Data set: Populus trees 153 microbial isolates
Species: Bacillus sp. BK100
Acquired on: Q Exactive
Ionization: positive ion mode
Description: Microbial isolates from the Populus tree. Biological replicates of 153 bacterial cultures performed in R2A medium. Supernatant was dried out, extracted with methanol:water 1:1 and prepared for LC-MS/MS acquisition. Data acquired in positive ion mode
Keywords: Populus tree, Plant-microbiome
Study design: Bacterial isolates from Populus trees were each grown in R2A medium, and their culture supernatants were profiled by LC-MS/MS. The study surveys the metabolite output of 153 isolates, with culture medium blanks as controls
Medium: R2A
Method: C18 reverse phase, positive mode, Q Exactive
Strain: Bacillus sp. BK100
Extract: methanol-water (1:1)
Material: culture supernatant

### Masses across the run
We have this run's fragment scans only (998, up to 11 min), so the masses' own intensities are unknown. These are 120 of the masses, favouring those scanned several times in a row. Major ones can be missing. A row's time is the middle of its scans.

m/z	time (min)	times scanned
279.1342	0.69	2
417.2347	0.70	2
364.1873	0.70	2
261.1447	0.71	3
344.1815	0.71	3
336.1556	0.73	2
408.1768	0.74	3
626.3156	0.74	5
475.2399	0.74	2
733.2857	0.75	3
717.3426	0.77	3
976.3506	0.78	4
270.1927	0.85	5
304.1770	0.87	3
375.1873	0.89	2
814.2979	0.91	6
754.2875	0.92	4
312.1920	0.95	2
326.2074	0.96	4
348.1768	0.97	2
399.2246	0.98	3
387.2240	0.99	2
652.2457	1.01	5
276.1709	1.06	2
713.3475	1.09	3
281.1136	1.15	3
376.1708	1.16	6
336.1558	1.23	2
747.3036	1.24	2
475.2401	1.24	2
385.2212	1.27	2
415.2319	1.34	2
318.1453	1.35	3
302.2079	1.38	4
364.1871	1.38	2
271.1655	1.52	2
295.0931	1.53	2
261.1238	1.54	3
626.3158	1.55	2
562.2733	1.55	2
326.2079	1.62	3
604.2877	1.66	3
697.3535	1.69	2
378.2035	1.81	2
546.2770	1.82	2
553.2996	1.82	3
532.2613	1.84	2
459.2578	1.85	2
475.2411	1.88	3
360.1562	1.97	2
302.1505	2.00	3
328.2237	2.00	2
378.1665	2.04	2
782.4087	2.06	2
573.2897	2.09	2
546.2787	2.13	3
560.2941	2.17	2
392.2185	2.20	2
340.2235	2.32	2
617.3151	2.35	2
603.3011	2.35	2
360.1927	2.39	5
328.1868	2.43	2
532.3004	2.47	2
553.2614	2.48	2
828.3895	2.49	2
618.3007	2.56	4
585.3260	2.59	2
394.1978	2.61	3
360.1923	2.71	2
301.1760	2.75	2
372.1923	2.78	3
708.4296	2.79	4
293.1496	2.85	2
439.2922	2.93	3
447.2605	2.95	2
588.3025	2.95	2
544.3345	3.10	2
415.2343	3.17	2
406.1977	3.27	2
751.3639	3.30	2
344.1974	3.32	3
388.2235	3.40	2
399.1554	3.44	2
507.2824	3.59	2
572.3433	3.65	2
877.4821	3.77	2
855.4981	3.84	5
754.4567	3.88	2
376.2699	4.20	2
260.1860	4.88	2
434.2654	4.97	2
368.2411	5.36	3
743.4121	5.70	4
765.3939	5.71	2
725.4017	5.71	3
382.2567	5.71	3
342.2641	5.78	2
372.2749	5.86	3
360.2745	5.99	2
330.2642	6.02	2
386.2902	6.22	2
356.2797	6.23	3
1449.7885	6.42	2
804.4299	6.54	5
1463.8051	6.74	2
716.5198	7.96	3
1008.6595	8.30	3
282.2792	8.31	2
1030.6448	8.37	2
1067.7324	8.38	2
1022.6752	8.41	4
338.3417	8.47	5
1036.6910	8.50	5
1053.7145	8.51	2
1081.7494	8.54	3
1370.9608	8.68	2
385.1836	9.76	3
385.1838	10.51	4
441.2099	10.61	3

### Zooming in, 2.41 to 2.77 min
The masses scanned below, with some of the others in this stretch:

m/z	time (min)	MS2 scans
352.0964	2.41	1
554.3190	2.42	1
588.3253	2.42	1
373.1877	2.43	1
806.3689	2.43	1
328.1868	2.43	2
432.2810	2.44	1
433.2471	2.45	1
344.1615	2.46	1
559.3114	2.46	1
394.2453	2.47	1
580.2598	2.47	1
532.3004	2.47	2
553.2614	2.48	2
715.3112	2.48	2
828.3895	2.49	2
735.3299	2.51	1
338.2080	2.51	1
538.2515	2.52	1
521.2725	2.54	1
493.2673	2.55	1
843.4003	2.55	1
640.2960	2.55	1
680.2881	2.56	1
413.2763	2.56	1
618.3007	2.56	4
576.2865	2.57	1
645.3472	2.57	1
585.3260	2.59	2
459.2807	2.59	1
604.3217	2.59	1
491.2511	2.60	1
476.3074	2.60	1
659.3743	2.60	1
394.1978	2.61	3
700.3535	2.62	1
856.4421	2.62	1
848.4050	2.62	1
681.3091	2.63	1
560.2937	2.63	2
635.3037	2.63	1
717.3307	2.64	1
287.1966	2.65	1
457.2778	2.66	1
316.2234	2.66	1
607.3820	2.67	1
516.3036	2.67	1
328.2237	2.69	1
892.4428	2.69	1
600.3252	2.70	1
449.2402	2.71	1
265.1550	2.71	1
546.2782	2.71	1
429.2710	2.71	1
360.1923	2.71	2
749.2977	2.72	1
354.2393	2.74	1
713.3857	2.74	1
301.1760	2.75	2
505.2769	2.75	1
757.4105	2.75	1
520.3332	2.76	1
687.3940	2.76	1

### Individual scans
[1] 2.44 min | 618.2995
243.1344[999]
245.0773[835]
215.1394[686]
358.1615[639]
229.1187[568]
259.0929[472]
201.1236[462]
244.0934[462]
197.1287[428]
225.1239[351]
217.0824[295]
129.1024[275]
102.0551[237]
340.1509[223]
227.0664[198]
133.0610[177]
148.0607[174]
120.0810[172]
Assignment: Ion C26H44N5O12+, likely [M+H]+ of C26H43N5O12; structure open. A better scan would help confirm this. Estimated probability 0.84.
Annotated peaks:
  102.0551 = C4H8NO2+
  133.0610 = C4H9N2O3+
  148.0607 = C5H10NO4+
  197.1287 = C10H17N2O2+
  201.1236 = C9H17N2O3+
  215.1394 = C10H19N2O3+
  217.0824 = C8H13N2O5+
  225.1239 = C11H17N2O3+
  227.0664 = C9H11N2O5+
  229.1187 = C10H17N2O4+
  243.1344 = C11H19N2O4+
  244.0934 = C9H14N3O5+
  245.0773 = C9H13N2O6+
  259.0929 = C10H15N2O6+
  340.1509 = C15H22N3O6+
  358.1615 = C15H24N3O7+

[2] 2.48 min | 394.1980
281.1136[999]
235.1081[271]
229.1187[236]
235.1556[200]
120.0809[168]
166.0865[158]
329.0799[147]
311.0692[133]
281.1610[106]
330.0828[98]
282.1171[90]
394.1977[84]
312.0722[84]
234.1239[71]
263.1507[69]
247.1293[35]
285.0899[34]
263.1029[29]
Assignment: Ion C19H28N3O6+, likely [M+H]+ of C19H27N3O6; structure open. Estimated probability 1.00.
Annotated peaks:
  166.0865 = C9H12NO2+
  229.1187 = C10H17N2O4+
  234.1239 = C12H16N3O2+
  235.1081 = C12H15N2O3+
  281.1136 = C13H17N2O5+
  394.1977 = C19H28N3O6+ precursor

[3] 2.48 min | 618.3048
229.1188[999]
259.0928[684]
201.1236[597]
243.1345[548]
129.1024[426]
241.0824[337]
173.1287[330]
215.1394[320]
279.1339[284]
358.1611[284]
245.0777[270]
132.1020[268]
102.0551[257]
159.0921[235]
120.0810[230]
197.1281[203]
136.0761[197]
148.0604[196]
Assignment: Small ions: 173.1287 C8H17N2O2+, 159.0921 C10H11N2+, 148.0604 C5H10NO4+, 136.0761 C8H10NO+, 132.1020 C6H14NO2+, 102.0551 C4H8NO2+. Formula: undetermined. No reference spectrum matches.

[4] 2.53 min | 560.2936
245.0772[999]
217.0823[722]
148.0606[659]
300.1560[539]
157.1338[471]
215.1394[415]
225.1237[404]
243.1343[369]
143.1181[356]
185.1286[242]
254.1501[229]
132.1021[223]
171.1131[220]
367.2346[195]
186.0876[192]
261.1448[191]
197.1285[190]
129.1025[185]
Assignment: Tentative composition C24H42N5O10+. This spectrum alone may not be enough to confirm it. Estimated probability 0.73.
Annotated peaks:
  132.1021 = C6H14NO2+
  143.1181 = C7H15N2O+
  148.0606 = C5H10NO4+
  157.1338 = C8H17N2O+
  171.1131 = C8H15N2O2+
  185.1286 = C9H17N2O2+
  186.0876 = C7H12N3O3+
  197.1285 = C10H17N2O2+
  215.1394 = C10H19N2O3+
  217.0823 = C8H13N2O5+
  225.1237 = C11H17N2O3+
  243.1343 = C11H19N2O4+
  245.0772 = C9H13N2O6+
  254.1501 = C12H20N3O3+
  261.1448 = C11H21N2O5+
  300.1560 = C13H22N3O5+
  367.2346 = C18H31N4O4+

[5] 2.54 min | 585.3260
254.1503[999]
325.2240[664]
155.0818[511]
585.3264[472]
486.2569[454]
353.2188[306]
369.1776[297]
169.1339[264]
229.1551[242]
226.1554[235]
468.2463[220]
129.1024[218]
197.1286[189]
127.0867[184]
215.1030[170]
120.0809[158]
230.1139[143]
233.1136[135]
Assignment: Small ions: 169.1339 C9H17N2O+, 155.0818 C7H11N2O2+, 127.0867 C6H11N2O+. Formula candidates: C26H45N6O9+ 0.17. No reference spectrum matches.

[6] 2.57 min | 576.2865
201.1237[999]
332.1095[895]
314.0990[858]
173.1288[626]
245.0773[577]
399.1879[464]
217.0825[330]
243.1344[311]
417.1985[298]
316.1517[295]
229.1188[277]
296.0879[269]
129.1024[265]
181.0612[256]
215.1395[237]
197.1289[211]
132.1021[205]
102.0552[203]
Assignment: Small ions: 173.1288 C8H17N2O2+, 132.1021 C6H14NO2+, 102.0552 C4H8NO2+. Formula: undetermined. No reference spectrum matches.

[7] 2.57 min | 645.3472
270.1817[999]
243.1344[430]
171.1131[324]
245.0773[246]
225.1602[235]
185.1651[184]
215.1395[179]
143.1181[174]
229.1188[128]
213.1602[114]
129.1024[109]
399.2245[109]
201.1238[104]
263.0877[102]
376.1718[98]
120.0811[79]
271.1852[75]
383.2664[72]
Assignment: Tentative composition C28H49N6O11+. This ion alone may not settle the call. Estimated probability 0.81.
Annotated peaks:
  143.1181 = C7H15N2O+
  171.1131 = C8H15N2O2+
  185.1651 = C10H21N2O+
  201.1238 = C9H17N2O3+
  213.1602 = C11H21N2O2+
  215.1395 = C10H19N2O3+
  225.1602 = C12H21N2O2+
  229.1188 = C10H17N2O4+
  243.1344 = C11H19N2O4+
  245.0773 = C9H13N2O6+
  263.0877 = C9H15N2O7+
  270.1817 = C13H24N3O3+
  376.1718 = C15H26N3O8+
  383.2664 = C19H35N4O4+
  399.2245 = C18H31N4O6+

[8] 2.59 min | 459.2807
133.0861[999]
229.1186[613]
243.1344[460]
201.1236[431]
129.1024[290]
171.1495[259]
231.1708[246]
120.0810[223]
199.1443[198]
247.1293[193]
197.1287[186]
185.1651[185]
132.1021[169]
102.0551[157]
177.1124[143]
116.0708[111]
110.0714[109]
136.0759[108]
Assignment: Small ions: 171.1495 C9H19N2O+, 136.0759 C8H10NO+, 133.0861 C6H13O3+, 132.1021 C6H14NO2+, 116.0708 C5H10NO2+, 110.0714 C5H8N3+, 102.0551 C4H8NO2+. Formula: undetermined. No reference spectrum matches.

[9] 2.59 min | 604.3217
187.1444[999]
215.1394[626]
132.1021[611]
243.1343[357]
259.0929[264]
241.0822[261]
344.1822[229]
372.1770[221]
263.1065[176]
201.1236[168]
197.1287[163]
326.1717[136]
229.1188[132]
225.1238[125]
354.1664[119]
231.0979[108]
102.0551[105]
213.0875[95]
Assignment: Ion C26H46N5O11+, likely [M+H]+ of C26H45N5O11; structure open. Estimated probability 0.96.
Annotated peaks:
  102.0551 = C4H8NO2+
  132.1021 = C6H14NO2+
  187.1444 = C9H19N2O2+
  197.1287 = C10H17N2O2+
  201.1236 = C9H17N2O3+
  213.0875 = C9H13N2O4+
  215.1394 = C10H19N2O3+
  225.1238 = C11H17N2O3+
  229.1188 = C10H17N2O4+
  231.0979 = C9H15N2O5+
  241.0822 = C10H13N2O5+
  243.1343 = C11H19N2O4+
  259.0929 = C10H15N2O6+
  263.1065 = C18H15O2+
  326.1717 = C15H24N3O5+
  344.1822 = C15H26N3O6+
  354.1664 = C16H24N3O6+
  372.1770 = C16H26N3O7+

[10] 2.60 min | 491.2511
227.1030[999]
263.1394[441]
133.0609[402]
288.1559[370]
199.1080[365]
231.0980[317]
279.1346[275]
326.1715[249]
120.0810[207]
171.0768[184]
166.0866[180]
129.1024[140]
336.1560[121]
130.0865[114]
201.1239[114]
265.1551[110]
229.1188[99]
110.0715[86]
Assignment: Ion C24H35N4O7+, likely [M+H]+ of C24H34N4O7; structure open. Estimated probability 0.90.
Annotated peaks:
  110.0715 = C5H8N3+
  130.0865 = C6H12NO2+
  133.0609 = C4H9N2O3+
  166.0866 = C9H12NO2+
  171.0768 = C7H11N2O3+
  199.1080 = C9H15N2O3+
  201.1239 = C9H17N2O3+
  227.1030 = C10H15N2O4+
  229.1188 = C10H17N2O4+
  231.0980 = C9H15N2O5+
  263.1394 = C14H19N2O3+
  265.1551 = C14H21N2O3+
  279.1346 = C14H19N2O4+
  288.1559 = C12H22N3O5+
  326.1715 = C15H24N3O5+
  336.1560 = C16H22N3O5+
Chance of each structure for C24H34N4O7 [M+H]+:
  0.13 CC(C)C(NC(=O)C(CCC(=O)O)NC(=O)C1CCCN1)C(=O)NC(Cc1ccccc1)C(=O)O (in silico)
  0.87 other

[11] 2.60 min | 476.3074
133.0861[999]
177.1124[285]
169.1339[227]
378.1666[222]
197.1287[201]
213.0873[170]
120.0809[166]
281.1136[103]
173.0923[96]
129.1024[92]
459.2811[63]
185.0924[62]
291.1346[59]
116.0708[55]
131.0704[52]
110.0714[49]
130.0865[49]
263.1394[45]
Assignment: [M+NH4]+ of C20H42O11; probably decaethylene glycol, OCCOCCOCCOCCOCCOCCOCCOCCOCCOCCO or a near isomer. Estimated probability 0.80.
Annotated peaks:
  131.0704 = C6H11O3+
  133.0861 = C6H13O3+
  177.1124 = C8H17O4+
  459.2811 = C20H43O11+
Chance of each structure for C20H42O11 [M+NH4]+:
  0.36 decaethylene glycol, OCCOCCOCCOCCOCCOCCOCCOCCOCCOCCO
  0.64 other

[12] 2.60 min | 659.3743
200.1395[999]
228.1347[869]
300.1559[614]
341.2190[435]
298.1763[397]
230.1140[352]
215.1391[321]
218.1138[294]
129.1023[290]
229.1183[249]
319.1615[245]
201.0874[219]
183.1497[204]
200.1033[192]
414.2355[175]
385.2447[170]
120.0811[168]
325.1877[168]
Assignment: Ion C28H51N8O10+, likely [M+H]+ of C28H50N8O10; structure open. A better scan would help confirm this. Estimated probability 0.82.
Annotated peaks:
  183.1497 = C10H19N2O+
  200.1033 = C8H14N3O3+
  200.1395 = C9H18N3O2+
  201.0874 = C8H13N2O4+
  215.1391 = C10H19N2O3+
  218.1138 = C8H16N3O4+
  228.1347 = C10H18N3O3+
  229.1183 = C10H17N2O4+
  230.1140 = C9H16N3O4+
  298.1763 = C14H24N3O4+
  300.1559 = C13H22N3O5+
  319.1615 = C12H23N4O6+
  414.2355 = C18H32N5O6+

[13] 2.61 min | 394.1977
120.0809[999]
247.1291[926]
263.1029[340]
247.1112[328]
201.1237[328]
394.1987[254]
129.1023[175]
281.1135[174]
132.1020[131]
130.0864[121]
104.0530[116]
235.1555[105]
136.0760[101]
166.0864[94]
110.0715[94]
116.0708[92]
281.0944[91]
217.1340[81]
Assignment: [M+H]+ of C19H27N3O6; probably Glu-Val-Phe, CC(C)C(NC(=O)C(N)CCC(=O)O)C(=O)NC(Cc1ccccc1)C(=O)O or a near isomer. A better scan would help confirm this. Estimated probability 0.71.
Annotated peaks:
  110.0715 = C5H8N3+
  116.0708 = C5H10NO2+
  130.0864 = C6H12NO2+
  132.1020 = C6H14NO2+
  136.0760 = C8H10NO+
  166.0864 = C9H12NO2+
  201.1237 = C9H17N2O3+
  217.1340 = C13H17N2O+
  247.1112 = C18H15O+
  247.1291 = C10H19N2O5+
  263.1029 = C13H15N2O4+
  281.1135 = C13H17N2O5+
  394.1987 = C19H28N3O6+ precursor

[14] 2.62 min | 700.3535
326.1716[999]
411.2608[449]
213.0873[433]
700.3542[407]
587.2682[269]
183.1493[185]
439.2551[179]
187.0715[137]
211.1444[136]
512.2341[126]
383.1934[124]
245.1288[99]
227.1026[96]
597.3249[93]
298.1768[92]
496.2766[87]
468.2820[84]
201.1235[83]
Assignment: Formula: undetermined. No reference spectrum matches.

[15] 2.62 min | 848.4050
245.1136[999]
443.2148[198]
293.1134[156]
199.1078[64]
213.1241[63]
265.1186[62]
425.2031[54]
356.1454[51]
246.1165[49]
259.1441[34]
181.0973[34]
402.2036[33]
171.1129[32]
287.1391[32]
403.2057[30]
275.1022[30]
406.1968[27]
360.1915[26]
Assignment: Tentative composition C39H58N7O14+. Estimated probability 0.79.
Annotated peaks:
  199.1078 = C9H15N2O3+
  213.1241 = C10H17N2O3+
  245.1136 = C10H17N2O5+
  265.1186 = C13H17N2O4+
  293.1134 = C14H17N2O5+
  356.1454 = C15H22N3O7+
  443.2148 = C19H31N4O8+

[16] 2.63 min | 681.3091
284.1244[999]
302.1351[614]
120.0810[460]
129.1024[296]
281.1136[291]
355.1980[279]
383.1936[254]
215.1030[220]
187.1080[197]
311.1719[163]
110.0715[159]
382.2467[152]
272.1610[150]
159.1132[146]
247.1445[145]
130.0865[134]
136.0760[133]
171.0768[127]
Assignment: Ion C30H45N6O12+, likely [M+H]+ of C30H44N6O12; structure open. Estimated probability 0.96.
Annotated peaks:
  110.0715 = C5H8N3+
  130.0865 = C6H12NO2+
  136.0760 = C8H10NO+
  159.1132 = C7H15N2O2+
  171.0768 = C7H11N2O3+
  187.1080 = C8H15N2O3+
  215.1030 = C9H15N2O4+
  247.1445 = C14H19N2O2+
  272.1610 = C12H22N3O4+
  281.1136 = C13H17N2O5+
  284.1244 = C12H18N3O5+
  302.1351 = C12H20N3O6+
  311.1719 = C14H23N4O4+
  355.1980 = C16H27N4O5+
  382.2467 = C20H34N2O5+•
  383.1936 = C17H27N4O6+

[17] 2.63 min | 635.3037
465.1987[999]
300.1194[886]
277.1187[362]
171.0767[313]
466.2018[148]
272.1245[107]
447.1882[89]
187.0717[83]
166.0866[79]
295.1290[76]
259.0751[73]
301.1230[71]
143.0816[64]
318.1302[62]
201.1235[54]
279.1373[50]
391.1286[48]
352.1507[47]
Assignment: Ion C29H43N6O10+, likely [M+H]+ of C29H42N6O10; structure open. Estimated probability 0.98. Likely class: Carboxylic acids and derivatives.
Annotated peaks:
  143.0816 = C6H11N2O2+
  166.0866 = C9H12NO2+
  171.0767 = C7H11N2O3+
  187.0717 = C7H11N2O4+
  201.1235 = C9H17N2O3+
  259.0751 = C18H11O2+
  272.1245 = C11H18N3O5+
  277.1187 = C14H17N2O4+
  295.1290 = C14H19N2O5+
  300.1194 = C12H18N3O6+
  318.1302 = C12H20N3O7+
  352.1507 = C16H22N3O6+
  447.1882 = C21H27N4O7+
  465.1987 = C21H29N4O8+

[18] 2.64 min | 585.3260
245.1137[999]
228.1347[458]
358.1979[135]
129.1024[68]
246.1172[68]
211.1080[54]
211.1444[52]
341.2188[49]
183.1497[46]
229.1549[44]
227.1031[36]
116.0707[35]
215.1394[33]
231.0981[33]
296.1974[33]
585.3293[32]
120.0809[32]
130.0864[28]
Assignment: Formula: undetermined. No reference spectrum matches.

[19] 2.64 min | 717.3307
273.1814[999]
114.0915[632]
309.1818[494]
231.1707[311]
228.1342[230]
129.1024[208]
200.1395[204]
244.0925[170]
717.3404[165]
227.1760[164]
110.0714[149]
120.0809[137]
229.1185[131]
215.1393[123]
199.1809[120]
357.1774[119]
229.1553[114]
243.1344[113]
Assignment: Small ions: 114.0915 C6H12NO+, 110.0714 C5H8N3+. Formula: undetermined. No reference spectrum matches.

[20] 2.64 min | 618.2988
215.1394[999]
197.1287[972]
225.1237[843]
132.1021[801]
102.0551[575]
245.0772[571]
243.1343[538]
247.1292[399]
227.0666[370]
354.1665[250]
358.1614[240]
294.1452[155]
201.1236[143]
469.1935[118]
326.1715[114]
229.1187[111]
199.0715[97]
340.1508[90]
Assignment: Ion C26H44N5O12+, likely [M+H]+ of C26H43N5O12; structure open. Estimated probability 1.00.
Annotated peaks:
  102.0551 = C4H8NO2+
  132.1021 = C6H14NO2+
  197.1287 = C10H17N2O2+
  199.0715 = C8H11N2O4+
  201.1236 = C9H17N2O3+
  215.1394 = C10H19N2O3+
  225.1237 = C11H17N2O3+
  227.0666 = C9H11N2O5+
  229.1187 = C10H17N2O4+
  243.1343 = C11H19N2O4+
  245.0772 = C9H13N2O6+
  247.1292 = C10H19N2O5+
  294.1452 = C14H20N3O4+
  326.1715 = C15H24N3O5+
  340.1508 = C15H22N3O6+
  354.1665 = C16H24N3O6+
  358.1614 = C15H24N3O7+
  469.1935 = C20H29N4O9+

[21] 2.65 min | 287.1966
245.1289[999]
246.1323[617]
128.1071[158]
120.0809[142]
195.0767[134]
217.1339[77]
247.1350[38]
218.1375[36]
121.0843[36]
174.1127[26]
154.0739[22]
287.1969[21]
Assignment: Ion C14H27N2O4+, likely [M+H]+ of C14H26N2O4; structure open. Some main peaks are unassigned, so the spectrum may be mixed.

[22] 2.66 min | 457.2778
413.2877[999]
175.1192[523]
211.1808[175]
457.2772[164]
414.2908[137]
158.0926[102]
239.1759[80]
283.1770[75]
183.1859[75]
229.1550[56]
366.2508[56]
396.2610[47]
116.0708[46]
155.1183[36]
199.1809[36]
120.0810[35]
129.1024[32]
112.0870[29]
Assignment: Losses from the precursor: CO2 to 413.2877. Small ions: 158.0926 C6H12N3O2+. Formula candidates: C20H37N6O6+ 0.11. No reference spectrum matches.

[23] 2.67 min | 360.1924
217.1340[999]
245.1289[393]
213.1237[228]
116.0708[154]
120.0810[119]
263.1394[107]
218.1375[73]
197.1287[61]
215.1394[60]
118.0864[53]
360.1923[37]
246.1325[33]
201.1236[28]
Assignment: [M+H]+ of C19H25N3O4; a weak lead is Pro-Phe-Pro, O=C(NC(Cc1ccccc1)C(=O)N1CCCC1C(=O)O)C1CCCN1 or something close to it. Estimated probability 0.51. Likely class: Polypeptides.
Annotated peaks:
  116.0708 = C5H10NO2+
  118.0864 = C5H12NO2+
  197.1287 = C10H17N2O2+
  213.1237 = C10H17N2O3+
  215.1394 = C10H19N2O3+
  217.1340 = C13H17N2O+
  245.1289 = C14H17N2O2+
  263.1394 = C14H19N2O3+
  360.1923 = C19H26N3O4+ precursor
Chance of each structure for C19H25N3O4 [M+H]+:
  0.28 Pro-Phe-Pro, O=C(NC(Cc1ccccc1)C(=O)N1CCCC1C(=O)O)C1CCCN1
  0.22 Phe-Pro-Pro, NC(Cc1ccccc1)C(=O)N1CCCC1C(=O)N1CCCC1C(=O)O
  0.50 other

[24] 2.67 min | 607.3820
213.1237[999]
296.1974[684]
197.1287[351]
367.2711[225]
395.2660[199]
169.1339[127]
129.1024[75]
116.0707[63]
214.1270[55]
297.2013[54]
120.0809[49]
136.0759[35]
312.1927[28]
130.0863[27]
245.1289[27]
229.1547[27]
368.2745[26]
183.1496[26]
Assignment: [M+H]+ of C30H50N6O7; a weak lead is CC(C)C(NC(=O)C1CCCN1)C(=O)NC(C(=O)NC(C(=O)N1CCCC1C(=O)N1CCCC1C(=O)O)C(C)C)C(C)C or something close to it. Estimated probability 0.64.
Annotated peaks:
  116.0707 = C5H10NO2+
  169.1339 = C9H17N2O+
  197.1287 = C10H17N2O2+
  213.1237 = C10H17N2O3+
  296.1974 = C15H26N3O3+
  367.2711 = C19H35N4O3+
  395.2660 = C20H35N4O4+

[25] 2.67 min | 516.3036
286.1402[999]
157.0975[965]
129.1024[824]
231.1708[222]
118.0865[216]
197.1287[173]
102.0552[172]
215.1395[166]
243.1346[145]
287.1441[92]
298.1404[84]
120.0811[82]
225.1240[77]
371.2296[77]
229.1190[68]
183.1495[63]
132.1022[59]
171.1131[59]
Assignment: Ion C23H42N5O8+, likely [M+H]+ of C23H41N5O8; structure open. Estimated probability 1.00. Likely class: Carboxylic acids and derivatives.
Annotated peaks:
  102.0552 = C4H8NO2+
  118.0865 = C5H12NO2+
  132.1022 = C6H14NO2+
  157.0975 = C7H13N2O2+
  171.1131 = C8H15N2O2+
  183.1495 = C10H19N2O+
  197.1287 = C10H17N2O2+
  215.1395 = C10H19N2O3+
  225.1240 = C11H17N2O3+
  229.1190 = C10H17N2O4+
  231.1708 = C11H23N2O3+
  243.1346 = C11H19N2O4+
  286.1402 = C12H20N3O5+
  298.1404 = C13H20N3O5+
  371.2296 = C17H31N4O5+

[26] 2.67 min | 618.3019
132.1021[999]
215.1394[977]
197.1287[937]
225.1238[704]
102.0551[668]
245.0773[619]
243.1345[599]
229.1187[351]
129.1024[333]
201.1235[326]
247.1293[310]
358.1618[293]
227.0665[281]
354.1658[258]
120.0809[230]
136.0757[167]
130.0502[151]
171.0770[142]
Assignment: Small ions: 171.0770 C7H11N2O3+, 136.0757 C8H10NO+, 132.1021 C6H14NO2+, 130.0502 C5H8NO3+, 102.0551 C4H8NO2+. Formula candidates: C31H44N3O10+ 0.16. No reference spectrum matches.

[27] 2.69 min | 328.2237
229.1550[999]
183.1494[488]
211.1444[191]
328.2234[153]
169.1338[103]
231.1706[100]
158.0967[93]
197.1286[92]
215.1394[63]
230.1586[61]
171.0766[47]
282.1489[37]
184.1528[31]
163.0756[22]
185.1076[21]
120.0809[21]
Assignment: Ion C16H30N3O4+, likely [M+H]+ of C16H29N3O4; structure open. Estimated probability 1.00.
Annotated peaks:
  158.0967 = C11H12N+
  169.1338 = C9H17N2O+
  171.0766 = C7H11N2O3+
  183.1494 = C10H19N2O+
  197.1286 = C10H17N2O2+
  211.1444 = C11H19N2O2+
  215.1394 = C10H19N2O3+
  229.1550 = C11H21N2O3+
  231.1706 = C11H23N2O3+
  328.2234 = C16H30N3O4+ precursor
Chance of each structure for C16H29N3O4 [M+H]+:
  0.19 Diprotin B, CC(C)CC(NC(=O)C1CCCN1C(=O)C(N)C(C)C)C(=O)O
  0.09 CCC(C)C(NC(=O)C1CCCN1C(=O)C(N)C(C)C)C(=O)O
  0.72 other

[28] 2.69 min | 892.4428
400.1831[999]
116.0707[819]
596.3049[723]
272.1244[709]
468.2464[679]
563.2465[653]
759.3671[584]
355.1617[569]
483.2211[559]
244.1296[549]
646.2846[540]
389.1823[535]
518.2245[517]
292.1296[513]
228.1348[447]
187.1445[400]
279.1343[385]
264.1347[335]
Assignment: Small ions: 116.0707 C5H10NO2+. Formula: undetermined. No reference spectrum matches.

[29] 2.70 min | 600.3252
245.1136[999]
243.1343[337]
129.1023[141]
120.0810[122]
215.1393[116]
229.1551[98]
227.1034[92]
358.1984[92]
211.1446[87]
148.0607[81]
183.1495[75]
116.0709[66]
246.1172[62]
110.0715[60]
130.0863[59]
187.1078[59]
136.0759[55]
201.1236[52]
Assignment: Small ions: 148.0607 C5H10NO4+, 136.0759 C8H10NO+, 130.0863 C6H12NO2+, 116.0709 C5H10NO2+, 110.0715 C5H8N3+. Formula candidates: C27H46N5O10+ 0.16. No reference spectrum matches.

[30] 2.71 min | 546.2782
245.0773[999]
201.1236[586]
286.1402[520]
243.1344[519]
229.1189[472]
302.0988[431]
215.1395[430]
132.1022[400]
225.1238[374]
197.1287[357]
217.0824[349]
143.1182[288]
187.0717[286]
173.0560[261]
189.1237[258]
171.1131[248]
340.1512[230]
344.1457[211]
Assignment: Ion C23H40N5O10+, likely [M+H]+ of C23H39N5O10; structure open. A better scan would help confirm this. Estimated probability 0.90.
Annotated peaks:
  132.1022 = C6H14NO2+
  143.1182 = C7H15N2O+
  171.1131 = C8H15N2O2+
  173.0560 = C6H9N2O4+
  187.0717 = C7H11N2O4+
  189.1237 = C8H17N2O3+
  197.1287 = C10H17N2O2+
  201.1236 = C9H17N2O3+
  215.1395 = C10H19N2O3+
  217.0824 = C8H13N2O5+
  225.1238 = C11H17N2O3+
  229.1189 = C10H17N2O4+
  243.1344 = C11H19N2O4+
  245.0773 = C9H13N2O6+
  286.1402 = C12H20N3O5+
  302.0988 = C11H16N3O7+
  340.1512 = C15H22N3O6+
  344.1457 = C14H22N3O7+

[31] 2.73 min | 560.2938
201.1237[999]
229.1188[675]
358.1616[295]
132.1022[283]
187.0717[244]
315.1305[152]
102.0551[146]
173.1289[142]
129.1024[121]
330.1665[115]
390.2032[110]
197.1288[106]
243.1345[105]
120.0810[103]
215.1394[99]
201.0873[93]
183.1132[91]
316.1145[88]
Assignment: Tentative composition C24H42N5O10+. This spectrum alone may not be enough to confirm it. Estimated probability 0.55.
Annotated peaks:
  102.0551 = C4H8NO2+
  132.1022 = C6H14NO2+
  173.1289 = C8H17N2O2+
  183.1132 = C9H15N2O2+
  187.0717 = C7H11N2O4+
  197.1288 = C10H17N2O2+
  201.0873 = C8H13N2O4+
  201.1237 = C9H17N2O3+
  215.1394 = C10H19N2O3+
  229.1188 = C10H17N2O4+
  243.1345 = C11H19N2O4+
  315.1305 = C12H19N4O6+
  316.1145 = C12H18N3O7+
  330.1665 = C14H24N3O6+
  358.1616 = C15H24N3O7+

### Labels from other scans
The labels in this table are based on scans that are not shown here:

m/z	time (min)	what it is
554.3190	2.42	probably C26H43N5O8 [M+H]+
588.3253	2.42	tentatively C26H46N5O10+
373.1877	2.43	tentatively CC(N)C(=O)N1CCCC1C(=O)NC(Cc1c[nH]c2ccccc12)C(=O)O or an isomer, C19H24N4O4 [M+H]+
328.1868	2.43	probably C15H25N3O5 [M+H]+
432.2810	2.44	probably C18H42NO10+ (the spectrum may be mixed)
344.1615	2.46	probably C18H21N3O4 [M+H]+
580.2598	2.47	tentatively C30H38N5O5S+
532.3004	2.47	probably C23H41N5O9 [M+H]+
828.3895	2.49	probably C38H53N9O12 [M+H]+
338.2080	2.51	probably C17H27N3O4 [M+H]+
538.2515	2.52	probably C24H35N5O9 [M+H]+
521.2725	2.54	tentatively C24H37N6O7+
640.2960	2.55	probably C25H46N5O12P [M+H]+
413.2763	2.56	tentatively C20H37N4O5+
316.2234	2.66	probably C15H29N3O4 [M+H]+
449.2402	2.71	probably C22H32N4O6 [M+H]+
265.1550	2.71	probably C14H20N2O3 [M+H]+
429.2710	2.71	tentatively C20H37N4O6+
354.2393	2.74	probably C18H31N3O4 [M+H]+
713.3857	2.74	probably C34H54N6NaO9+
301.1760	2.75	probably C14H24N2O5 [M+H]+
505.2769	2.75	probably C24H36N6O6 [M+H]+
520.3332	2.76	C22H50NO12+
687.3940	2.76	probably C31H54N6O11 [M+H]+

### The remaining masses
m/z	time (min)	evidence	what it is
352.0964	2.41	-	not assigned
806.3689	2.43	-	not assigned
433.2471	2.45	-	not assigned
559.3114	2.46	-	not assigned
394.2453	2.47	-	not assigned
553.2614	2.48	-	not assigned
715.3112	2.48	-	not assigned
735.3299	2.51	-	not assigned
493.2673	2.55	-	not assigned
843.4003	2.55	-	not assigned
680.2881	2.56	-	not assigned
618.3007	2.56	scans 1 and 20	probably C26H43N5O12 [M+H]+
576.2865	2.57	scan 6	not assigned
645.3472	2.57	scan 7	tentatively C28H49N6O11+
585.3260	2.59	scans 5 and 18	not assigned
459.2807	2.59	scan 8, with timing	probably [M+H]+ of the molecule that gives 476.3074 (likely decaethylene glycol or an isomer), usually a lab contaminant
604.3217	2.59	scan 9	probably C26H45N5O11 [M+H]+
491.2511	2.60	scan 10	probably C24H34N4O7 [M+H]+
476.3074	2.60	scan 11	likely decaethylene glycol or an isomer, C20H42O11 [M+NH4]+, usually a lab contaminant
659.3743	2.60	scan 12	probably C28H50N8O10 [M+H]+
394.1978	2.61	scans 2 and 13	likely Glu-Val-Phe or an isomer, C19H27N3O6 [M+H]+
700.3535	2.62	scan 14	not assigned
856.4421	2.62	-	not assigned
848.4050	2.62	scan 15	tentatively C39H58N7O14+
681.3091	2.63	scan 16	probably C30H44N6O12 [M+H]+
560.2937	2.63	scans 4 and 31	tentatively C24H42N5O10+
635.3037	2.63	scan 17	probably C29H42N6O10 [M+H]+
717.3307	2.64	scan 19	not assigned
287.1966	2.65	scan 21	probably C14H26N2O4 [M+H]+ (the spectrum may be mixed)
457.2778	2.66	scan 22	not assigned
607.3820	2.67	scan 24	tentatively CC(C)C(NC(=O)C1CCCN1)C(=O)NC(C(=O)NC(C(=O)N1CCCC1C(=O)N1CCCC1C(=O)O)C(C)C)C(C)C or an isomer, C30H50N6O7 [M+H]+
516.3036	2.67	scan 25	probably C23H41N5O8 [M+H]+
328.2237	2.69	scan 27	probably C16H29N3O4 [M+H]+
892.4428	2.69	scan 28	not assigned
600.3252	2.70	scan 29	not assigned
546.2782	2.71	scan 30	probably C23H39N5O10 [M+H]+
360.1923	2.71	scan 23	tentatively Pro-Phe-Pro or an isomer, C19H25N3O4 [M+H]+
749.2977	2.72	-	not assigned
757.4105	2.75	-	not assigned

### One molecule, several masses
- At 2.60 min, 2 masses probably come from one molecule, likely decaethylene glycol or an isomer (C20H42O11), usually a lab contaminant: 476.3074 [M+NH4]+ and 459.2807 [M+H]+.